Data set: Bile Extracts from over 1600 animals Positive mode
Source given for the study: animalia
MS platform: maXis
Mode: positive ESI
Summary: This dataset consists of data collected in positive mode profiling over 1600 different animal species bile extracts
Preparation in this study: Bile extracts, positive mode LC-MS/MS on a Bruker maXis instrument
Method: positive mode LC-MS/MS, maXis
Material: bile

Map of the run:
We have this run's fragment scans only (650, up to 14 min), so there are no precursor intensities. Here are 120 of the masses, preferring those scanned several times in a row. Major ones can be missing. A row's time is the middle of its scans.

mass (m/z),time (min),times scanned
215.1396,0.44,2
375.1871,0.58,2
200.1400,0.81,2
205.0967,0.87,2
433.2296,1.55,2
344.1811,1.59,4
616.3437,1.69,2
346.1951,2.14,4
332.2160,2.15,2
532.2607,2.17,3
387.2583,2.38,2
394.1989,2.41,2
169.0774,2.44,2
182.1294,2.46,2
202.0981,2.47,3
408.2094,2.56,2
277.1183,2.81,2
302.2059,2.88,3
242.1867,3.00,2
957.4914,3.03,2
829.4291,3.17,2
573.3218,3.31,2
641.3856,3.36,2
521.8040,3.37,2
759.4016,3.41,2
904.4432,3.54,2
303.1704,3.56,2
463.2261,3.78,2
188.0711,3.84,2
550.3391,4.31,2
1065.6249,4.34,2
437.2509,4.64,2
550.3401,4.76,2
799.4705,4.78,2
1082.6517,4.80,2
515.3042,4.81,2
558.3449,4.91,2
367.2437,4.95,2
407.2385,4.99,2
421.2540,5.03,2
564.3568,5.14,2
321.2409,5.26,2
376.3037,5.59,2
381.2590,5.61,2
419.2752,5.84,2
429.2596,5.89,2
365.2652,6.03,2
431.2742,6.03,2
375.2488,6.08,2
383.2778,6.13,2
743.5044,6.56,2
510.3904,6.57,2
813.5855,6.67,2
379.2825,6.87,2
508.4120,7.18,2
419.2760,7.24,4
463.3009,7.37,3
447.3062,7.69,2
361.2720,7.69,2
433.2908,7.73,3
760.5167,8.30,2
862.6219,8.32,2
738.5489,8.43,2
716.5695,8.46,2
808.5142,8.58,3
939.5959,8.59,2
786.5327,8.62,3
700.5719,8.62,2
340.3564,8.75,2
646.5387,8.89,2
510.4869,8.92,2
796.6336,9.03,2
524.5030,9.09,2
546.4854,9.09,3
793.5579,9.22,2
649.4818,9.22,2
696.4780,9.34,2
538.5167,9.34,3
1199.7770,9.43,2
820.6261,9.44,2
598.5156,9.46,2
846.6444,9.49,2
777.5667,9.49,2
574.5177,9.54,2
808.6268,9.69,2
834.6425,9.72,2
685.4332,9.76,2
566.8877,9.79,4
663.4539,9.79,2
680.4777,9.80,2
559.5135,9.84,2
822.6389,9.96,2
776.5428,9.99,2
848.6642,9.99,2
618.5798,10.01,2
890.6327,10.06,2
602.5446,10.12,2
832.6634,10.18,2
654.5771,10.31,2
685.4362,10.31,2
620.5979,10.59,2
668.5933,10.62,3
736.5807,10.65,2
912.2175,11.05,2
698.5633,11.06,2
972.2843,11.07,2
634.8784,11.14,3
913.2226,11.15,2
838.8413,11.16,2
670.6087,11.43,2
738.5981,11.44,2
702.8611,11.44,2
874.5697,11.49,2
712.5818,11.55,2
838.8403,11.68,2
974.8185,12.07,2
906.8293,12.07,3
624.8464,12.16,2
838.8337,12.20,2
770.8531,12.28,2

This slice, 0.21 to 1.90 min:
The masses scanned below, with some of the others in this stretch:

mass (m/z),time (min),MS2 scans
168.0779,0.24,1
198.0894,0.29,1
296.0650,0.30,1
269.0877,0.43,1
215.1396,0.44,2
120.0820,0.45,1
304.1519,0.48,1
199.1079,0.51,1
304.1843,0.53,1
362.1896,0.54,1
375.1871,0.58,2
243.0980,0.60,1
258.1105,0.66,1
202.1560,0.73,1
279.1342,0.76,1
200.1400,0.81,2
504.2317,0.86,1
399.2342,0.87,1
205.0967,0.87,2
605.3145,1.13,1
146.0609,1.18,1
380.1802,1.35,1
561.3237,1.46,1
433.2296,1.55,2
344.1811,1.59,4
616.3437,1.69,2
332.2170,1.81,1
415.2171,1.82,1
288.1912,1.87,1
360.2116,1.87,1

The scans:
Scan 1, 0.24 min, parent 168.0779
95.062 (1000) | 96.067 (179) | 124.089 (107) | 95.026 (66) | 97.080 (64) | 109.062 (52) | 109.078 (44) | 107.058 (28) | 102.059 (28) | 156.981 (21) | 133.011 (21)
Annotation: The ion is C7H10N3O2+. This scan alone may not settle the call.

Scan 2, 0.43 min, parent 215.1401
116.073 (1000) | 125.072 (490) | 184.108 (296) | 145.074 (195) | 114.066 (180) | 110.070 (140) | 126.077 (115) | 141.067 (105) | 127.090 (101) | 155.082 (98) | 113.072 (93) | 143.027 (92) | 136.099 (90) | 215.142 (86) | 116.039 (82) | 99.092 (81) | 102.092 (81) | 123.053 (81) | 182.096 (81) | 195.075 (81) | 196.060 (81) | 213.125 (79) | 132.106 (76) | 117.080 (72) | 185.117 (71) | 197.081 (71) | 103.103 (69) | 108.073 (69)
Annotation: The ion is C10H19N2O3+. This scan alone may not settle the call.

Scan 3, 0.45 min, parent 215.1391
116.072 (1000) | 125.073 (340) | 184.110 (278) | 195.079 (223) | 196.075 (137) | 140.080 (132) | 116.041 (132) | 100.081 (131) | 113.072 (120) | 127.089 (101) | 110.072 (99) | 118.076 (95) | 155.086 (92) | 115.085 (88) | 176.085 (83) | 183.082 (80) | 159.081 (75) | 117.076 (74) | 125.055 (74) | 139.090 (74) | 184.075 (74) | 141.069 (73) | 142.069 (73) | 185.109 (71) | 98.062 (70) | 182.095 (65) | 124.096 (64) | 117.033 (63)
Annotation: The ion is C10H19N2O3+. This scan alone may not settle the call. Some main peaks are unassigned, so the spectrum may be mixed.

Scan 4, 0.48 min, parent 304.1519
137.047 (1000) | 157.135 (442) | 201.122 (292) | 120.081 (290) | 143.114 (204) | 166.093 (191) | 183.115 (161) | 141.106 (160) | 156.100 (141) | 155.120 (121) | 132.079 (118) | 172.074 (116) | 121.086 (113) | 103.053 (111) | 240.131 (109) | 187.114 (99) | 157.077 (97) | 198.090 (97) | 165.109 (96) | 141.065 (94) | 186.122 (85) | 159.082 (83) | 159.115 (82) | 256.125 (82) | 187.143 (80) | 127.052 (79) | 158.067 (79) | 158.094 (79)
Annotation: Low-mass fragments fit 120.081 C8H10N+. Formula: undetermined. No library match.

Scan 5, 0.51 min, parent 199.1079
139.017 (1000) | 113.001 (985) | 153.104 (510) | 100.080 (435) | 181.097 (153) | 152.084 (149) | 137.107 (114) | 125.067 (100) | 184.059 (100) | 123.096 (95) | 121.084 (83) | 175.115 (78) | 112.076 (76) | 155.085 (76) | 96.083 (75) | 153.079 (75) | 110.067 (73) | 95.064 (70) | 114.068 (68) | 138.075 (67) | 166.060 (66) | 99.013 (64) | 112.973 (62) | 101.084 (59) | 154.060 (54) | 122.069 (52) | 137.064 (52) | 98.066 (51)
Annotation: Ion formula probably C9H15N2O3+. This scan alone may not settle the call. Some main peaks are unassigned, so the spectrum may be mixed.

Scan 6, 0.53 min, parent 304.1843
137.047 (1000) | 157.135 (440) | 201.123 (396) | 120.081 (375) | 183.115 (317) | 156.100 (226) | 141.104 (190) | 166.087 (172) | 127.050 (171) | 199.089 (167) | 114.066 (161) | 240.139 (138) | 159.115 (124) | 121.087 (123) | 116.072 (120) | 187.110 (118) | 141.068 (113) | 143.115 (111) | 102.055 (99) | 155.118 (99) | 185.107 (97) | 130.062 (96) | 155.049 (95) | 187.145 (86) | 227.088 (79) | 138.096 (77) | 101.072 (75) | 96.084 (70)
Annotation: Low-mass fragments fit 120.081 C8H10N+, 102.055 C4H8NO2+, 101.072 C4H9N2O+. Formula: undetermined. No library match.

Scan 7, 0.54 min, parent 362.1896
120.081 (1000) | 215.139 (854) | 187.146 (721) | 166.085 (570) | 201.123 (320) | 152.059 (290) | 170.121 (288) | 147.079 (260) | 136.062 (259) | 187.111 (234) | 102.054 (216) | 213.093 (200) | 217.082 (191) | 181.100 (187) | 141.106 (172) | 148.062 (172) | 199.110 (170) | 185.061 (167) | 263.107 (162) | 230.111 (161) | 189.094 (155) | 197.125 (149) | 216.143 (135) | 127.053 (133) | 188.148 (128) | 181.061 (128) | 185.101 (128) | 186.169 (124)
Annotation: Ion formula probably C15H28N3O7+. This scan alone may not settle the call.
Peaks: 102.054: C4H8NO2+; 120.081: C8H10N+; 127.053: C10H7+; 136.062: C4H10NO4+; 166.085: C9H12NO2+ loss of C6H16N2O5; 181.061: C8H9N2O3+; 181.100: C14H13+; 187.111: C13H15O+; 187.146: C14H19+; 201.123: C9H17N2O3+ loss of C6H11NO4; 215.139: C10H19N2O3+ loss of C5H9NO4; 217.082: C8H13N2O5+ loss of C7H15NO2
Possible structures for C15H27N3O7 [M+H]+ (probability): Leu-Glu-Thr, CC(C)CC(N)C(=O)NC(CCC(=O)O)C(=O)NC(C(=O)O)C(C)O 10%; Ile-Glu-Thr, CCC(C)C(N)C(=O)NC(CCC(=O)O)C(=O)NC(C(=O)O)C(C)O 7%; Glu-Leu-Thr, CC(C)CC(NC(=O)C(N)CCC(=O)O)C(=O)NC(C(=O)O)C(C)O 3%; Glu-Ile-Thr, CCC(C)C(NC(=O)C(N)CCC(=O)O)C(=O)NC(C(=O)O)C(C)O 3%; none of these 77%

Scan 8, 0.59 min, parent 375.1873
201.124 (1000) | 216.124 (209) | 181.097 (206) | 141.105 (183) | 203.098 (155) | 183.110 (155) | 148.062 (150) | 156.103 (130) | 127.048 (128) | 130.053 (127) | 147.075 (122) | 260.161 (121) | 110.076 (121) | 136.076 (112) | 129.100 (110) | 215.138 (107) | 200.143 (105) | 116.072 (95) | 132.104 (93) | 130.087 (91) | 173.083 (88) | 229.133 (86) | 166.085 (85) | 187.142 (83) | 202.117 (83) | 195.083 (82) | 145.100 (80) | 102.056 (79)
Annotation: C15H27N4O7+; most likely C15H26N4O7 as [M+H]+. No structure assigned. This scan alone may not settle the call.
Peaks: 102.056: C4H8NO2+; 116.072: C5H10NO2+; 130.087: C6H12NO2+; 136.076: C8H10NO+; 145.100: C11H13+; 147.075: C5H11N2O3+; 156.103: C8H14NO2+; 166.085: C9H12NO2+; 181.097: C9H13N2O2+ loss of C6H14N2O5; 183.110: C4H15N4O4+ loss of C11H12O3; 200.143: C14H18N+; 201.124: C9H17N2O3+ loss of C6H10N2O4; 202.117: C8H16N3O3+ loss of C7H11NO4; 215.138: C10H19N2O3+ loss of C5H8N2O4; 216.124: C10H18NO4+ loss of C5H9N3O3; 229.133: C14H17N2O+; 260.161: C11H22N3O4+ loss of C4H5NO3
Possible structures for C15H26N4O7 [M+H]+ (probability): Asp-Ile-Gln, CCC(C)C(NC(=O)C(N)CC(=O)O)C(=O)NC(CCC(N)=O)C(=O)O 8%; Asp-Leu-Gln, CC(C)CC(NC(=O)C(N)CC(=O)O)C(=O)NC(CCC(N)=O)C(=O)O 7%; Leu-Asp-Gln, CC(C)CC(N)C(=O)NC(CC(=O)O)C(=O)NC(CCC(N)=O)C(=O)O 3%; none of these 82%

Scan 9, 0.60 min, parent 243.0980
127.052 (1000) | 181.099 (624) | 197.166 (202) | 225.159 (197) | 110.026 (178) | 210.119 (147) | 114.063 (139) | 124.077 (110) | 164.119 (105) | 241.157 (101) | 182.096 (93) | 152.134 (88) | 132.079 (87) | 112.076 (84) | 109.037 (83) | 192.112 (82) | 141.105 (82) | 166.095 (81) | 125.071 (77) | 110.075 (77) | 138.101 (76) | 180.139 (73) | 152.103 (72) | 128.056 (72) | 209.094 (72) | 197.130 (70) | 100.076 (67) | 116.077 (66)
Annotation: The ion is C10H15N2O5+. This scan alone may not settle the call. Some main peaks are unassigned, so the spectrum may be mixed.

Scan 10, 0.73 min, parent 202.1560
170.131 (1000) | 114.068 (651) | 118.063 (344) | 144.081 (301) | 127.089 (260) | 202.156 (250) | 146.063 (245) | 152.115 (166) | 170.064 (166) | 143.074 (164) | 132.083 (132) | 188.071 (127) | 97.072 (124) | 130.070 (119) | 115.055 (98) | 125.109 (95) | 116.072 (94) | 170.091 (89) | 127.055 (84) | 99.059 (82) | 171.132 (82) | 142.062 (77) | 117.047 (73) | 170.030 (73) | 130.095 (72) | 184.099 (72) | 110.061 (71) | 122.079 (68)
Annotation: Mass differences fit CH4O to 170.131. Low-mass fragments fit 125.109 C7H13N2+. Formula: undetermined. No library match.

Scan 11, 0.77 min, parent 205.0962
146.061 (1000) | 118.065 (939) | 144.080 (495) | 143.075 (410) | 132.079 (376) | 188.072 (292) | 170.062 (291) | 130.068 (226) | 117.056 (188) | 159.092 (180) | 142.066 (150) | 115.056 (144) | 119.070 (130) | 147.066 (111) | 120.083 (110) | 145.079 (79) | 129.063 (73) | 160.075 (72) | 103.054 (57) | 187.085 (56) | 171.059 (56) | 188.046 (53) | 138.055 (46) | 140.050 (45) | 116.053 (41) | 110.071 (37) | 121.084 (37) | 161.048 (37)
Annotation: Tentative: Tryptophan (C11H12N2O2, [M+H]+), NC(Cc1c[nH]c2ccccc12)C(=O)O, or a close isomer. Compound class: Organoheterocyclic compounds / Indoles and derivatives.
Peaks: 118.065: C8H8N+ loss of C3H5NO2; 132.079: C9H10N+ loss of C2H3NO2; 142.066: C10H8N+ loss of CH5NO2; 144.080: C10H10N+ loss of CH3NO2; 146.061: C9H8NO+ loss of C2H5NO; 159.092: C10H11N2+ loss of CH2O2; 188.072: C11H10NO2+ loss of NH3

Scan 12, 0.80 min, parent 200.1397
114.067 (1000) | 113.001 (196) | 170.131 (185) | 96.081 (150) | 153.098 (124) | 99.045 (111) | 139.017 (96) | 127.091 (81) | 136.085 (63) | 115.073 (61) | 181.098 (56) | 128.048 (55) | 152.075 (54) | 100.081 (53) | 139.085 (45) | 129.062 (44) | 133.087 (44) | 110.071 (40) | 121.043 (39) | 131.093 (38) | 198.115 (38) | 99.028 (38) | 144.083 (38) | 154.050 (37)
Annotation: Mass differences fit CH2O to 170.131. Low-mass fragments fit 99.045 C5H7O2+, 96.081 C6H10N+. Formula: undetermined. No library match.

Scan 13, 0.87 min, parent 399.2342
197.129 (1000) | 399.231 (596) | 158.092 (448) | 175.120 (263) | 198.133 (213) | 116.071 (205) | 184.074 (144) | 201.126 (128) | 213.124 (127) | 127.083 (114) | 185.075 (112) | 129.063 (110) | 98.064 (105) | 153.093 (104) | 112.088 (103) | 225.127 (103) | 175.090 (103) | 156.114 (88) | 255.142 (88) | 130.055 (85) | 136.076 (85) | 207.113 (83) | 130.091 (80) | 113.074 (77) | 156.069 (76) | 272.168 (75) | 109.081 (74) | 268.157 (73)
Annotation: Low-mass fragments fit 116.071 C5H10NO2+. Formula: undetermined. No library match.

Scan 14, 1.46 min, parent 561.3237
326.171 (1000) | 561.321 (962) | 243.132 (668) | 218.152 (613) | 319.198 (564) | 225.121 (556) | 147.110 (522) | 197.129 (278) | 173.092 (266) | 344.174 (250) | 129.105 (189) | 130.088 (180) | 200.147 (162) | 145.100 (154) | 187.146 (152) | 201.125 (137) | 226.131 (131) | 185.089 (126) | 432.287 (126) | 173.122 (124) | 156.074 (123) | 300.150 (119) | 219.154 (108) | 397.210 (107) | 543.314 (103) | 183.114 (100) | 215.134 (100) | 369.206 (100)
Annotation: Mass differences fit H2O to 543.314. Formula: undetermined. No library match.

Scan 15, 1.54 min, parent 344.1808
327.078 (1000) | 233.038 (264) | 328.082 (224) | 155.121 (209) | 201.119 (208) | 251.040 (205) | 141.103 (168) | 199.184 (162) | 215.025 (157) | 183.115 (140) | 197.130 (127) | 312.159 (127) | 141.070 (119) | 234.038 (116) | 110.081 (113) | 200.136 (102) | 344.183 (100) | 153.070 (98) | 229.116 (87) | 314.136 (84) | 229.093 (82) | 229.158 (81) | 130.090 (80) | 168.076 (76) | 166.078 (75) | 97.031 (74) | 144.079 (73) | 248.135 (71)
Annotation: Mass differences fit C8H13NO5 to 141.103. Low-mass fragments fit 141.070 C11H9+. Formula: undetermined. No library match.

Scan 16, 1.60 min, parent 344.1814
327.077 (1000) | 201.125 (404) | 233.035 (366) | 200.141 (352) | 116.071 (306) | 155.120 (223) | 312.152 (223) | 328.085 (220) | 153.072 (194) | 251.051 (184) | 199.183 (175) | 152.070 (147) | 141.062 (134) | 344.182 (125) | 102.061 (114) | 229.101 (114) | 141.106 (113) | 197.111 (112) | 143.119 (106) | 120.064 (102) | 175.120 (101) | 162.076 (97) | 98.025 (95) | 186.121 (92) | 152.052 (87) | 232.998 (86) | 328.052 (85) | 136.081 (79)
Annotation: Low-mass fragments fit 143.119 C7H15N2O+, 120.064 C4H10NO3+, 116.071 C5H10NO2+. Formula: undetermined. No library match.

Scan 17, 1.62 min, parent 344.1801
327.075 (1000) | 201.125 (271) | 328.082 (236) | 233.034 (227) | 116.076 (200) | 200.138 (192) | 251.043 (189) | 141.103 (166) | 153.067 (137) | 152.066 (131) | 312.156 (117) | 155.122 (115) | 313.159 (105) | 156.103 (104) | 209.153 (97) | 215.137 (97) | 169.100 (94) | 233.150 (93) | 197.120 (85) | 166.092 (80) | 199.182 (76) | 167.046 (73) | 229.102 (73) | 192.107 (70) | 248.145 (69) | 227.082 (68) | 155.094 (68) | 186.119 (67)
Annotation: Ion formula probably C15H26N3O6+. This scan alone may not settle the call. Some main peaks are unassigned, so the spectrum may be mixed.

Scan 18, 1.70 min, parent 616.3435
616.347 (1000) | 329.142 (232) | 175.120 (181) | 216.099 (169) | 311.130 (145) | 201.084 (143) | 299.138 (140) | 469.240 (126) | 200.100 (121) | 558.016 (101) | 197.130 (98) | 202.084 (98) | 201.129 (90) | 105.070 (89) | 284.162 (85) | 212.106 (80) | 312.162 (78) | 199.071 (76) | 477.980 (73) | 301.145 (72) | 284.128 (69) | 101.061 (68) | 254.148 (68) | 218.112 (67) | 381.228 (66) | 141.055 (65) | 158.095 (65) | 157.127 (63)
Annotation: Low-mass fragments fit 105.070 C8H9+. Ranked ion formulas (unconfirmed): C27H55NO12P+, score 0.23. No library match.

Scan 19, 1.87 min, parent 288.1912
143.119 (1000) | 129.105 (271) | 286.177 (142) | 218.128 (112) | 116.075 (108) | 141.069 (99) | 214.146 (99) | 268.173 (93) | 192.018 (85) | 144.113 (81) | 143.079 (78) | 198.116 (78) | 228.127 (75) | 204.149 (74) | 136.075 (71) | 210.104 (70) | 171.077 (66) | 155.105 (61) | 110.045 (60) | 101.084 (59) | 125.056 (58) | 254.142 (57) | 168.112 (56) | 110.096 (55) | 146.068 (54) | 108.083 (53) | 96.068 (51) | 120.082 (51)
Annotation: C13H26N3O4+; most likely C13H25N3O4 as [M+H]+. No structure assigned. This scan alone may not settle the call.
Peaks: 110.045: C2H8NO4+ loss of C11H18N2; 110.096: C7H12N+ loss of C6H14N2O4; 125.056: C2H9N2O4+ loss of C11H17N; 136.075: C8H10NO+; 141.069: C11H9+; 143.119: C7H15N2O+ loss of C6H11NO3; 144.113: C6H14N3O+ loss of C7H12O3; 155.105: C9H15O2+ loss of C4H11N3O2; 168.112: C8H14N3O+ loss of C5H12O3; 171.077: C7H11N2O3+ loss of C6H15NO; 204.149: C12H18N3+; 218.128: C12H16N3O+

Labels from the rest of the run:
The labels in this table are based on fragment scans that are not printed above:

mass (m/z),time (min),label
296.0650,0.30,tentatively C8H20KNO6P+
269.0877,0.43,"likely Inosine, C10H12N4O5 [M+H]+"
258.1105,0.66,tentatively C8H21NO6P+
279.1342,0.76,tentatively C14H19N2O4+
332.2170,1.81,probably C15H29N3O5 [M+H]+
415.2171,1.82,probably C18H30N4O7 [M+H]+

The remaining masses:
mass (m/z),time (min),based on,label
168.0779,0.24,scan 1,probably C7H10N3O2+
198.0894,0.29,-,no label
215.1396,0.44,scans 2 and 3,probably C10H19N2O3+
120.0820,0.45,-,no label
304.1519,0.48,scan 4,no label
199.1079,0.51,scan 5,tentatively C9H15N2O3+ (the spectrum may be mixed)
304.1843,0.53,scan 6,no label
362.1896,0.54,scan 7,tentatively C15H28N3O7+
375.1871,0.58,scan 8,probably C15H26N4O7 [M+H]+
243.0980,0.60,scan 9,probably C10H15N2O5+ (the spectrum may be mixed)
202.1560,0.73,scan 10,no label
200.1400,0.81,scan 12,no label
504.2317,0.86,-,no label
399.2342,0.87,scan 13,no label
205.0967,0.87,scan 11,"tentatively Tryptophan or an isomer, C11H12N2O2 [M+H]+"
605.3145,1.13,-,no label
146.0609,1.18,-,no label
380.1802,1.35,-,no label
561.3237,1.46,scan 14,no label
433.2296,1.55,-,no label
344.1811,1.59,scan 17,tentatively C15H26N3O6+ (the spectrum may be mixed)
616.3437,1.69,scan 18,no label
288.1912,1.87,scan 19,probably C13H25N3O4 [M+H]+
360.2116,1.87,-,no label